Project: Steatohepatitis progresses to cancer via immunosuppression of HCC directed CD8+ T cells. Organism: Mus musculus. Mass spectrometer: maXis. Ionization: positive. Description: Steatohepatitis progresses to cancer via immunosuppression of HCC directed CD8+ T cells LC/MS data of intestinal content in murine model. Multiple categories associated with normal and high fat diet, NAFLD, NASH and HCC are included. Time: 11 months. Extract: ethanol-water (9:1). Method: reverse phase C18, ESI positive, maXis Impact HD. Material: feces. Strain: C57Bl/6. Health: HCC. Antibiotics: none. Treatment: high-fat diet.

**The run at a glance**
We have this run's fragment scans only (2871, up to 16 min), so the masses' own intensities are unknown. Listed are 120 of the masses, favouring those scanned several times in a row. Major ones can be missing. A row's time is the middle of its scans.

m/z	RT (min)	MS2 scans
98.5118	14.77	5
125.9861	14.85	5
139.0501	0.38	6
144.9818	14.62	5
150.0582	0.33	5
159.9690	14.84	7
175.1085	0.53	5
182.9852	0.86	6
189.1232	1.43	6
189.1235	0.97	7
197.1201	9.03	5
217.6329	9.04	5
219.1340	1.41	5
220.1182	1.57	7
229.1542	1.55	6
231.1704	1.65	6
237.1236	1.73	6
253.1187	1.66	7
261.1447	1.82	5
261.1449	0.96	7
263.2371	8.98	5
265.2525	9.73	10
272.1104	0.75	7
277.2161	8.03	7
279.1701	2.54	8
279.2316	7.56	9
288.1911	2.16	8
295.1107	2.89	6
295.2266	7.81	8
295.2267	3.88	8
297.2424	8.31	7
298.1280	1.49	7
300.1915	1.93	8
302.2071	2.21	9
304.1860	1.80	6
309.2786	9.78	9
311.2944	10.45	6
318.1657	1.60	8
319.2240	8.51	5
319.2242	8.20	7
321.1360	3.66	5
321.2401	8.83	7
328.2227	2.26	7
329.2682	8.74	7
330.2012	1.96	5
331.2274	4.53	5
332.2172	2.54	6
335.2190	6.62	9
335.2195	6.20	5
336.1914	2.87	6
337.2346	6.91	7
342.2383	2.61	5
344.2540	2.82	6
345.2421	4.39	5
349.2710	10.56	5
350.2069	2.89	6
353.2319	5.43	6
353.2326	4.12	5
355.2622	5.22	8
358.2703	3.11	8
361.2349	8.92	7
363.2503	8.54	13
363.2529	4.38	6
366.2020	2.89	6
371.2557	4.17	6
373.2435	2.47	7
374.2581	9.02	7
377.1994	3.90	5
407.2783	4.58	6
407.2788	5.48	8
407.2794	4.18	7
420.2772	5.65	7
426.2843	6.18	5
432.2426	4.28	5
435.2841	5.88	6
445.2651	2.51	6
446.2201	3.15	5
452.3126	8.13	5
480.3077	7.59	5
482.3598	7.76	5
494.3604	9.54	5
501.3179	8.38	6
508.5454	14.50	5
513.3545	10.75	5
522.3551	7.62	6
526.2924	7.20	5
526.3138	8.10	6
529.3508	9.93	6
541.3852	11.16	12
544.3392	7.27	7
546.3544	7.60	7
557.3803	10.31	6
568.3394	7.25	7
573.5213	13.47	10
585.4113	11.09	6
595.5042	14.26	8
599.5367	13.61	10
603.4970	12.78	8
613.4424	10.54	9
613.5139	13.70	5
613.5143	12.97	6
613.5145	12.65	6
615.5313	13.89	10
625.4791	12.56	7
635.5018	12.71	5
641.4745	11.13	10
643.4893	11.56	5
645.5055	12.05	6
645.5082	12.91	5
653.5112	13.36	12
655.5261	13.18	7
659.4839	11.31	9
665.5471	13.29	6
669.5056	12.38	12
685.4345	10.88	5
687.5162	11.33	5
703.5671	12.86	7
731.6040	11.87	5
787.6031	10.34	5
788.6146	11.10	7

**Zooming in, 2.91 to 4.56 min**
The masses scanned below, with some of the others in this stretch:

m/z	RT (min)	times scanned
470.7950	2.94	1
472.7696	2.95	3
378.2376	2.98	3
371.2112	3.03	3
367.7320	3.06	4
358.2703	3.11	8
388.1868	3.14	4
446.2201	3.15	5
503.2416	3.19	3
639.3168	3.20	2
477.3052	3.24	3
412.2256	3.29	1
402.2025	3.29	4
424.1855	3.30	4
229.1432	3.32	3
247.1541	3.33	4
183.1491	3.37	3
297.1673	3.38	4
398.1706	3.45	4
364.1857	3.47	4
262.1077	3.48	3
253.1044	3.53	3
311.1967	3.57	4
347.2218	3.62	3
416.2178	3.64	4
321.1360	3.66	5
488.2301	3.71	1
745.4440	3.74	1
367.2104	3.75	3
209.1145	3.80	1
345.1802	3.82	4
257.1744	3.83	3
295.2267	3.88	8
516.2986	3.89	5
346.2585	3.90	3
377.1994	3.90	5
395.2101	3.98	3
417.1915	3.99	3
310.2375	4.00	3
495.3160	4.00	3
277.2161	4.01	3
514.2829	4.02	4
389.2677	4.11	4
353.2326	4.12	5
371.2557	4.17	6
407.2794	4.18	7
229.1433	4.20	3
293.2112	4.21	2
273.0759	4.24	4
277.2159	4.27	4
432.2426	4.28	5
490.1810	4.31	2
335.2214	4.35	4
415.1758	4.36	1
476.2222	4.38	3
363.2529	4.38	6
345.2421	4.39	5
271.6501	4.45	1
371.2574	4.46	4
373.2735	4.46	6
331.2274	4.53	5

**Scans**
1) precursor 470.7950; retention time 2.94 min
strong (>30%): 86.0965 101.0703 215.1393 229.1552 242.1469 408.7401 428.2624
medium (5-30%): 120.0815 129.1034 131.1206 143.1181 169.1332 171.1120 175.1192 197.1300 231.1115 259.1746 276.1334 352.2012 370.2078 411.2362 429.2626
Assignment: Low-mass fragments fit 169.1332 C9H17N2O+, 143.1181 C7H15N2O+, 101.0703 C4H9N2O+, 86.0965 C5H12N+. Possible markers: 86.0965 (leucine or isoleucine immonium).

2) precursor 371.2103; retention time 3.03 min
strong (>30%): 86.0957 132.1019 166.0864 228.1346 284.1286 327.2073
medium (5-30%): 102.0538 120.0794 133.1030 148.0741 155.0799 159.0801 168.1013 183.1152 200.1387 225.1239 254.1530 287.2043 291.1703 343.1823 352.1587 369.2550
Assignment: Low-mass fragments fit 166.0864 C9H12NO2+, 132.1019 C6H14NO2+, 86.0957 C5H12N+. Possible markers: 86.0957 (leucine or isoleucine immonium).

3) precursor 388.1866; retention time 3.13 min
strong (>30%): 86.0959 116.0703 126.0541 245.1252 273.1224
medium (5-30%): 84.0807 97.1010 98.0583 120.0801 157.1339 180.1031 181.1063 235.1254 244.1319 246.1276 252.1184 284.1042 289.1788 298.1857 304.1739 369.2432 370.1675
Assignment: Ion C20H26N3O5+, likely [M+H]+ of C20H25N3O5; structure open. Class: Carboxylic acids and derivatives.
Candidates for C20H25N3O5 [M+H]+, with the chance of each: O=CN1CCCC1C(=O)NC(Cc1ccccc1)C(=O)N1CCCC1C(=O)O (in silico), p=20%; something else, p=80%
Assigned peaks: 84.0807 C5H10N+; 86.0959 C5H12N+; 97.1010 C7H13+; 116.0703 C5H10NO2+; 120.0801 C8H10N+; 126.0541 C6H8NO2+; 157.1339 C8H17N2O+; 181.1063 C7H17O5+; 244.1319 C15H18NO2+ (loss of C5H8N2O3); 273.1224 C15H17N2O3+ (loss of C5H9NO2); 289.1788 C18H25O3+ (loss of C2HN3O2)

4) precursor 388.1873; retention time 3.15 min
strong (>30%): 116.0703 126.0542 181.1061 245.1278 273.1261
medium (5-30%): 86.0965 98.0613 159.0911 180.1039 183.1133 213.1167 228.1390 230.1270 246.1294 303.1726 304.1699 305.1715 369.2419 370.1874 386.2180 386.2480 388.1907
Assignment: Ion C20H26N3O5+, likely [M+H]+ of C20H25N3O5; structure open. Class: Carboxylic acids and derivatives.
Candidates for C20H25N3O5 [M+H]+, with the chance of each: O=CN1CCCC1C(=O)NC(Cc1ccccc1)C(=O)N1CCCC1C(=O)O (in silico), p=20%; something else, p=80%
Assigned peaks: 86.0965 C5H12N+; 116.0703 C5H10NO2+; 126.0542 C6H8NO2+; 159.0911 C10H11N2+; 181.1061 C7H17O5+; 245.1278 C14H17N2O2+ (loss of C6H9NO3); 273.1261 C18H15N3+•

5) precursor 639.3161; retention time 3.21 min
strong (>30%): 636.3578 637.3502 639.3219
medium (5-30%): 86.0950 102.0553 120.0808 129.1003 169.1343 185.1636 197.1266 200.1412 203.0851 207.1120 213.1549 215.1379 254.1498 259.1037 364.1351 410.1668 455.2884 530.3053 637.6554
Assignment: Low-mass fragments fit 120.0808 C8H10N+, 102.0553 C4H8NO2+. Possible markers: 120.0808 (phenylalanine immonium).

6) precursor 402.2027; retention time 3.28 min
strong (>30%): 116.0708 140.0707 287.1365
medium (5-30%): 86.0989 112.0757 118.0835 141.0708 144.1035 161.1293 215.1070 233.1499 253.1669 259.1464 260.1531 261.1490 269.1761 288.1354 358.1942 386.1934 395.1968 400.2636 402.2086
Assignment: Ion C21H28N3O5+, likely [M+H]+ of C21H27N3O5; structure open. Class: Polypeptides.
Candidates for C21H27N3O5 [M+H]+, with the chance of each: CC(=O)N1CCCC1C(=O)NC(Cc1ccccc1)C(=O)N1CCCC1C(=O)O (in silico), p=23%; something else, p=77%
Assigned peaks: 112.0757 C6H10NO+; 116.0708 C5H10NO2+; 140.0707 C7H10NO2+; 215.1070 C14H15O2+ (loss of C7H13N3O3); 233.1499 C10H21N2O4+ (loss of C11H7NO); 259.1464 C20H19+; 261.1490 C16H21O3+ (loss of C5H7N3O2); 288.1354 C17H20O4+•

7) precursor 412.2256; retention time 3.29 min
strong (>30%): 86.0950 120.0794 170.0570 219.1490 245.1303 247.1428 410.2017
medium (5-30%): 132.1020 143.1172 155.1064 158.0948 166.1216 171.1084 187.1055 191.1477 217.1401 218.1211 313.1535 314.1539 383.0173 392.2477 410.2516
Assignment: Low-mass fragments fit 155.1064 C9H15O2+, 132.1020 C6H14NO2+.

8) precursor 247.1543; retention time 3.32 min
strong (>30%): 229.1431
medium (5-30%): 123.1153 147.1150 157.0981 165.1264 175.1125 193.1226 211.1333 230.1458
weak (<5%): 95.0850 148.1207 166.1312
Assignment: Composition C12H23O5+; not identified further. This ion alone may not settle the call.
Assigned peaks: 165.1264 C11H17O+; 193.1226 C12H17O2+ (loss of 3 H2O); 211.1333 C12H19O3+ (loss of 2 H2O); 229.1431 C12H21O4+ (loss of H2O)

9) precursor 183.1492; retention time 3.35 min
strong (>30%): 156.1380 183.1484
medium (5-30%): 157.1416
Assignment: Composition C10H19N2O+; not identified further.
Assigned peaks: 156.1380 C9H18NO+ (loss of HCN); 183.1484 C10H19N2O+ precursor

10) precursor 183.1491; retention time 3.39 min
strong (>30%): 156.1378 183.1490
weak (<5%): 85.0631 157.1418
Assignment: Ion C10H19N2O+, likely [M+H]+ of C10H18N2O; structure open.
Assigned peaks: 156.1378 C9H18NO+ (loss of HCN); 183.1490 C10H19N2O+ precursor

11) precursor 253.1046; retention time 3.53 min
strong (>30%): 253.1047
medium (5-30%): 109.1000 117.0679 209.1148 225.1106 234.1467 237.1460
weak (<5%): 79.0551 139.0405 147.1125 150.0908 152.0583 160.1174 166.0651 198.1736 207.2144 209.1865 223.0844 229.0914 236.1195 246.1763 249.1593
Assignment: Losses from the precursor: CO2 to 209.1148. Low-mass fragments fit 150.0908 C9H12NO+, 147.1125 C6H15N2O2+.

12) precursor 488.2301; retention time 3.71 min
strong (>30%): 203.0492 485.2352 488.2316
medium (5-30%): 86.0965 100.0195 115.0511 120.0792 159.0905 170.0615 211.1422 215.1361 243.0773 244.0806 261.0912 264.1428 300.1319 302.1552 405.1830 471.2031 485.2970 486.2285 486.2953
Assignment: Low-mass fragments fit 159.0905 C10H11N2+, 86.0965 C5H12N+.

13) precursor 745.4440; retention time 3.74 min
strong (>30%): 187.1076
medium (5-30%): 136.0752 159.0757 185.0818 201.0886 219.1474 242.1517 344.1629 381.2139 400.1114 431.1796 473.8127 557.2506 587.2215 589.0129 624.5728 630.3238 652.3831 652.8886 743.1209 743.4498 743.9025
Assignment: Low-mass fragments fit 159.0757 C6H11N2O3+, 136.0752 C8H10NO+. Possible markers: 136.0752 (tyrosine immonium).

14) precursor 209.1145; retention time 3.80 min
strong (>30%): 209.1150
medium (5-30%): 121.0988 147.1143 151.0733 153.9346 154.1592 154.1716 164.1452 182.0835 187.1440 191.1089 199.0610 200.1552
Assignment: Ion formula probably C10H18NaO3+.

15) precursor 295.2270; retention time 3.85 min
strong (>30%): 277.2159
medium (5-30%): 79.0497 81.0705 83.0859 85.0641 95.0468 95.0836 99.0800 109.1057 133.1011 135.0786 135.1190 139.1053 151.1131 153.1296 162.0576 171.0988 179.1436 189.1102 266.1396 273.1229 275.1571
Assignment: Composition C18H31O3+; not identified further.
Assigned peaks: 81.0705 C6H9+; 83.0859 C6H11+; 85.0641 C5H9O+; 99.0800 C6H11O+ (loss of C12H20O2); 133.1011 C10H13+ (loss of C8H18O3); 277.2159 C18H29O2+ (loss of H2O)

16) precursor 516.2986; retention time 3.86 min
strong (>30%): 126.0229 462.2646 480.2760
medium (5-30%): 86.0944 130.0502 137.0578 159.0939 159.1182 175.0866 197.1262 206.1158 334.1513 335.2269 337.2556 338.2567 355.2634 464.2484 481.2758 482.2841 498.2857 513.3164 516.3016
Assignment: Composition C26H46NO7S+; not identified further. Class: Steroids and steroid derivatives.
Candidates for C26H45NO7S [M+H]+, with the chance of each: taurohyocholic acid, CC(CCC(=O)NCCS(=O)(=O)O)C1CCC2C3C(O)C(O)C4CC(O)CCC4(C)C3CCC12C, p=19%; CC(CCC(=O)NCCS(=O)(=O)O)C1CCC2C3(O)CCC4CC(O)CCC4(C)C3CC(O)C12C, p=6%; CC(CCC(=O)NCCS(=O)(=O)O)C1CCC2C3C(O)CC4CC(O)CCC4(C)C3(O)CCC12C, p=5%; something else, p=70%
Assigned peaks: 130.0502 C5H8NO3+; 337.2556 C21H37OS+ (loss of C5H9NO6); 355.2634 C24H35O2+; 462.2646 C26H40NO4S+ (loss of 3 H2O); 480.2760 C26H42NO5S+ (loss of 2 H2O); 498.2857 C26H44NO6S+ (loss of H2O); 516.3016 C26H46NO7S+ precursor

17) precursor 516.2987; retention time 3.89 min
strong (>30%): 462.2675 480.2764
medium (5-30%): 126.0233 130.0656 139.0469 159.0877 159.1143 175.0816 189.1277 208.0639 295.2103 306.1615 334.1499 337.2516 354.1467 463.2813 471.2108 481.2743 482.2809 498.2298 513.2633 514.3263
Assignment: Composition C26H46NO7S+; not identified further. Class: Steroids and steroid derivatives.
Candidates for C26H45NO7S [M+H]+, with the chance of each: taurohyocholic acid, CC(CCC(=O)NCCS(=O)(=O)O)C1CCC2C3C(O)C(O)C4CC(O)CCC4(C)C3CCC12C, p=17%; CC(CCC(=O)NCCS(=O)(=O)O)C1CCC2C3(O)CCC4CC(O)CCC4(C)C3CC(O)C12C, p=6%; something else, p=77%
Assigned peaks: 130.0656 C9H8N+; 189.1277 C13H17O+; 208.0639 C7H14NO4S+; 295.2103 C14H31O6+; 337.2516 C24H33O+; 462.2675 C26H40NO4S+ (loss of 3 H2O); 480.2764 C26H42NO5S+ (loss of 2 H2O)

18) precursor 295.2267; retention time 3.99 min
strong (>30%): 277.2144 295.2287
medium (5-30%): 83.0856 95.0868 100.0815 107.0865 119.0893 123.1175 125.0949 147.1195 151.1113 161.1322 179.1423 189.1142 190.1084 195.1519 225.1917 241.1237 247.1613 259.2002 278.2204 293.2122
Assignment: Composition C18H31O3+; not identified further.
Assigned peaks: 83.0856 C6H11+; 123.1175 C9H15+ (loss of C9H16O3); 125.0949 C8H13O+ (loss of C10H18O2); 151.1113 C10H15O+ (loss of C8H16O2); 161.1322 C12H17+ (loss of C6H14O3); 179.1423 C12H19O+ (loss of C6H12O2); 277.2144 C18H29O2+ (loss of H2O); 295.2287 C18H31O3+ precursor

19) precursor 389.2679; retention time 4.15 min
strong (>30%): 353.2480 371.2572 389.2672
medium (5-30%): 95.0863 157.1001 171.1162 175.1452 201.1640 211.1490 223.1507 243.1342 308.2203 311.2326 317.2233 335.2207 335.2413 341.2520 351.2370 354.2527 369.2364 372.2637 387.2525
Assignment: Composition C24H37O4+; not identified further. Class: Steroids and steroid derivatives.
Candidates, with the chance of each: 3beta-Hydroxy-11-oxo-5beta-chol-8-en-24-oic Acid, CC(CCC(=O)O)C1CCC2C3=C(C(=O)CC21C)C1(C)CCC(O)CC1CC3 as [M+H]+, p=4%; 3,12-Diketocholanic acid, CC(CCC(=O)O)C1CCC2C3CCC4CC(=O)CCC4(C)C3CC(=O)C12C as [M+H]+, p=4%; 3beta,7alpha,12alpha-Trihydroxychol-5-en-24-oic Acid, CC(CCC(=O)O)C1CCC2C3C(O)C=C4CC(O)CCC4(C)C3CC(O)C12C as [M+H-H2O]+, p=3%; something else, p=89%
Assigned peaks: 157.1001 C12H13+; 171.1162 C13H15+; 201.1640 C15H21+ (loss of C9H16O4); 335.2207 C20H31O4+ (loss of C4H6); 353.2480 C24H33O2+ (loss of 2 H2O); 371.2572 C24H35O3+ (loss of H2O); 372.2637 C24H36O3+•; 389.2672 C24H37O4+ precursor

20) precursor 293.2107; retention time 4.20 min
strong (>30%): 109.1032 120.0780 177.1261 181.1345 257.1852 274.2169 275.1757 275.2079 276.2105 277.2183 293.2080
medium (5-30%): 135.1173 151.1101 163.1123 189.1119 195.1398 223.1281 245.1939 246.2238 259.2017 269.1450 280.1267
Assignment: Ion formula probably C18H29O3+.

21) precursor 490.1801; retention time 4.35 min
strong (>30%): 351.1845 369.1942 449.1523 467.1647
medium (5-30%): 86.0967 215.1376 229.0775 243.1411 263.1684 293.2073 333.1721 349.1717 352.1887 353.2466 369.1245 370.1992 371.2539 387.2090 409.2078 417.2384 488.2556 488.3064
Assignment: Low-mass fragments fit 86.0967 C5H12N+.

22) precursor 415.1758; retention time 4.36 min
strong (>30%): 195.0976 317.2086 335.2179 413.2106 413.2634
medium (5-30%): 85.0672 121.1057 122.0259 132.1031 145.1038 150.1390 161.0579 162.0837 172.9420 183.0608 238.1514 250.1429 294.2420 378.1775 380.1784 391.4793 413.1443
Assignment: Losses from the precursor: SO3 to 335.2179.

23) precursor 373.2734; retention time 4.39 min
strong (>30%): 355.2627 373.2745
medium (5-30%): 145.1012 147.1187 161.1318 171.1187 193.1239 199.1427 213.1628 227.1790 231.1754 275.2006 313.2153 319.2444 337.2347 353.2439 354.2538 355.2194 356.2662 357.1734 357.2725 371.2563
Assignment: Composition C24H37O3+; not identified further. Class: Steroids and steroid derivatives.
Assigned peaks: 145.1012 C11H13+; 161.1318 C12H17+; 213.1628 C16H21+ (loss of C8H16O3); 227.1790 C17H23+ (loss of C7H14O3); 275.2006 C18H27O2+ (loss of C6H10O); 313.2153 C21H29O2+ (loss of C3H8O); 355.2627 C24H35O2+ (loss of H2O); 373.2745 C24H37O3+ precursor

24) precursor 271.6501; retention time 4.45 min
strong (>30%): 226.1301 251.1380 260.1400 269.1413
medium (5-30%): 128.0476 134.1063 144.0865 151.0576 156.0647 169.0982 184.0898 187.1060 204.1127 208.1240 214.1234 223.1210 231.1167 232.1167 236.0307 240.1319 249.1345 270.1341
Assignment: No annotation.

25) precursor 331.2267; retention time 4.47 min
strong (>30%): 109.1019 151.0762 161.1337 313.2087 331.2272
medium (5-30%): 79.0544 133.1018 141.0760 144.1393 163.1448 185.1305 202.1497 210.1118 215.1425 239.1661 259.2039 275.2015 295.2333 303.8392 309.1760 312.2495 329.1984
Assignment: Ion formula probably C21H31O3+.

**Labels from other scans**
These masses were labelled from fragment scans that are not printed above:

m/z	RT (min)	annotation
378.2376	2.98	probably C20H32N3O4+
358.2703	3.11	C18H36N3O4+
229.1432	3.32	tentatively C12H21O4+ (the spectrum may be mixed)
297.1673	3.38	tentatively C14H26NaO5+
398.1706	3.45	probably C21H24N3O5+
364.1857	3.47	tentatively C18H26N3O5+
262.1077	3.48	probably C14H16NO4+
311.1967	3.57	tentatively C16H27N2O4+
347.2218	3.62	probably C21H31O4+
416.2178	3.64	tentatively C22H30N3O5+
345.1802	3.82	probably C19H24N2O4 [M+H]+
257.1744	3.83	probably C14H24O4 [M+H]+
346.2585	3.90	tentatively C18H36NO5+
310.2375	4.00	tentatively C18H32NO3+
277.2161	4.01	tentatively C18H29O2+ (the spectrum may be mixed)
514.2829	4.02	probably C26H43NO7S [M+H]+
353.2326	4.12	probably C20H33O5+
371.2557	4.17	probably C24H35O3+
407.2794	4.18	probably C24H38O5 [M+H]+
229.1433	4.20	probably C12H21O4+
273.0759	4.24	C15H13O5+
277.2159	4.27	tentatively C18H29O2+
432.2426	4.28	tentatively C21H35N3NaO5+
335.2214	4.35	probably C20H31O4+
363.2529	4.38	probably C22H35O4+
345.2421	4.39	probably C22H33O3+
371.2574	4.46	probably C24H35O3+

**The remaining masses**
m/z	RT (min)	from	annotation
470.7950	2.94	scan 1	no label
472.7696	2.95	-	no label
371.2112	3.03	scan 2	no label
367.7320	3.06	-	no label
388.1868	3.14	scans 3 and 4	probably C20H25N3O5 [M+H]+
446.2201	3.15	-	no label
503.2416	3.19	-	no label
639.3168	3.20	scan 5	no label
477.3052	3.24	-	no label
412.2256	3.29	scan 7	no label
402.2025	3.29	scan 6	probably C21H27N3O5 [M+H]+
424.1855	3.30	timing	probably [M+Na]+ of the molecule that gives 402.2025 (C21H27N3O5)
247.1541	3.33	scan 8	probably C12H23O5+
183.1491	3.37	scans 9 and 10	probably C10H18N2O [M+H]+
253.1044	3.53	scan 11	no label
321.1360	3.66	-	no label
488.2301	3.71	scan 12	no label
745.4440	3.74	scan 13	no label
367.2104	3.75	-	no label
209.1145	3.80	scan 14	tentatively C10H18NaO3+
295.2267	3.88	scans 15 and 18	C18H31O3+
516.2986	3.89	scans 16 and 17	C26H46NO7S+
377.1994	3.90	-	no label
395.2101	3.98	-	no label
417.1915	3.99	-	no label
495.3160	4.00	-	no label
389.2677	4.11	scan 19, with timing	probably [M+H-H2O]+ of the molecule that gives 407.2794 (C24H38O5)
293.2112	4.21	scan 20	tentatively C18H29O3+
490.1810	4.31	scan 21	no label
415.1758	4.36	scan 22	no label
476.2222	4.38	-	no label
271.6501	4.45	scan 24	no label
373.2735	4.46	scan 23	C24H37O3+
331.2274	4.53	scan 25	tentatively C21H31O3+

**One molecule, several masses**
- At 3.29 min, 2 masses probably come from one molecule, C21H27N3O5: 402.2025 [M+H]+ and 424.1855 [M+Na]+.
- At 4.18 min, 2 masses probably come from one molecule, C24H38O5: 407.2794 [M+H]+ and 389.2677 [M+H-H2O]+.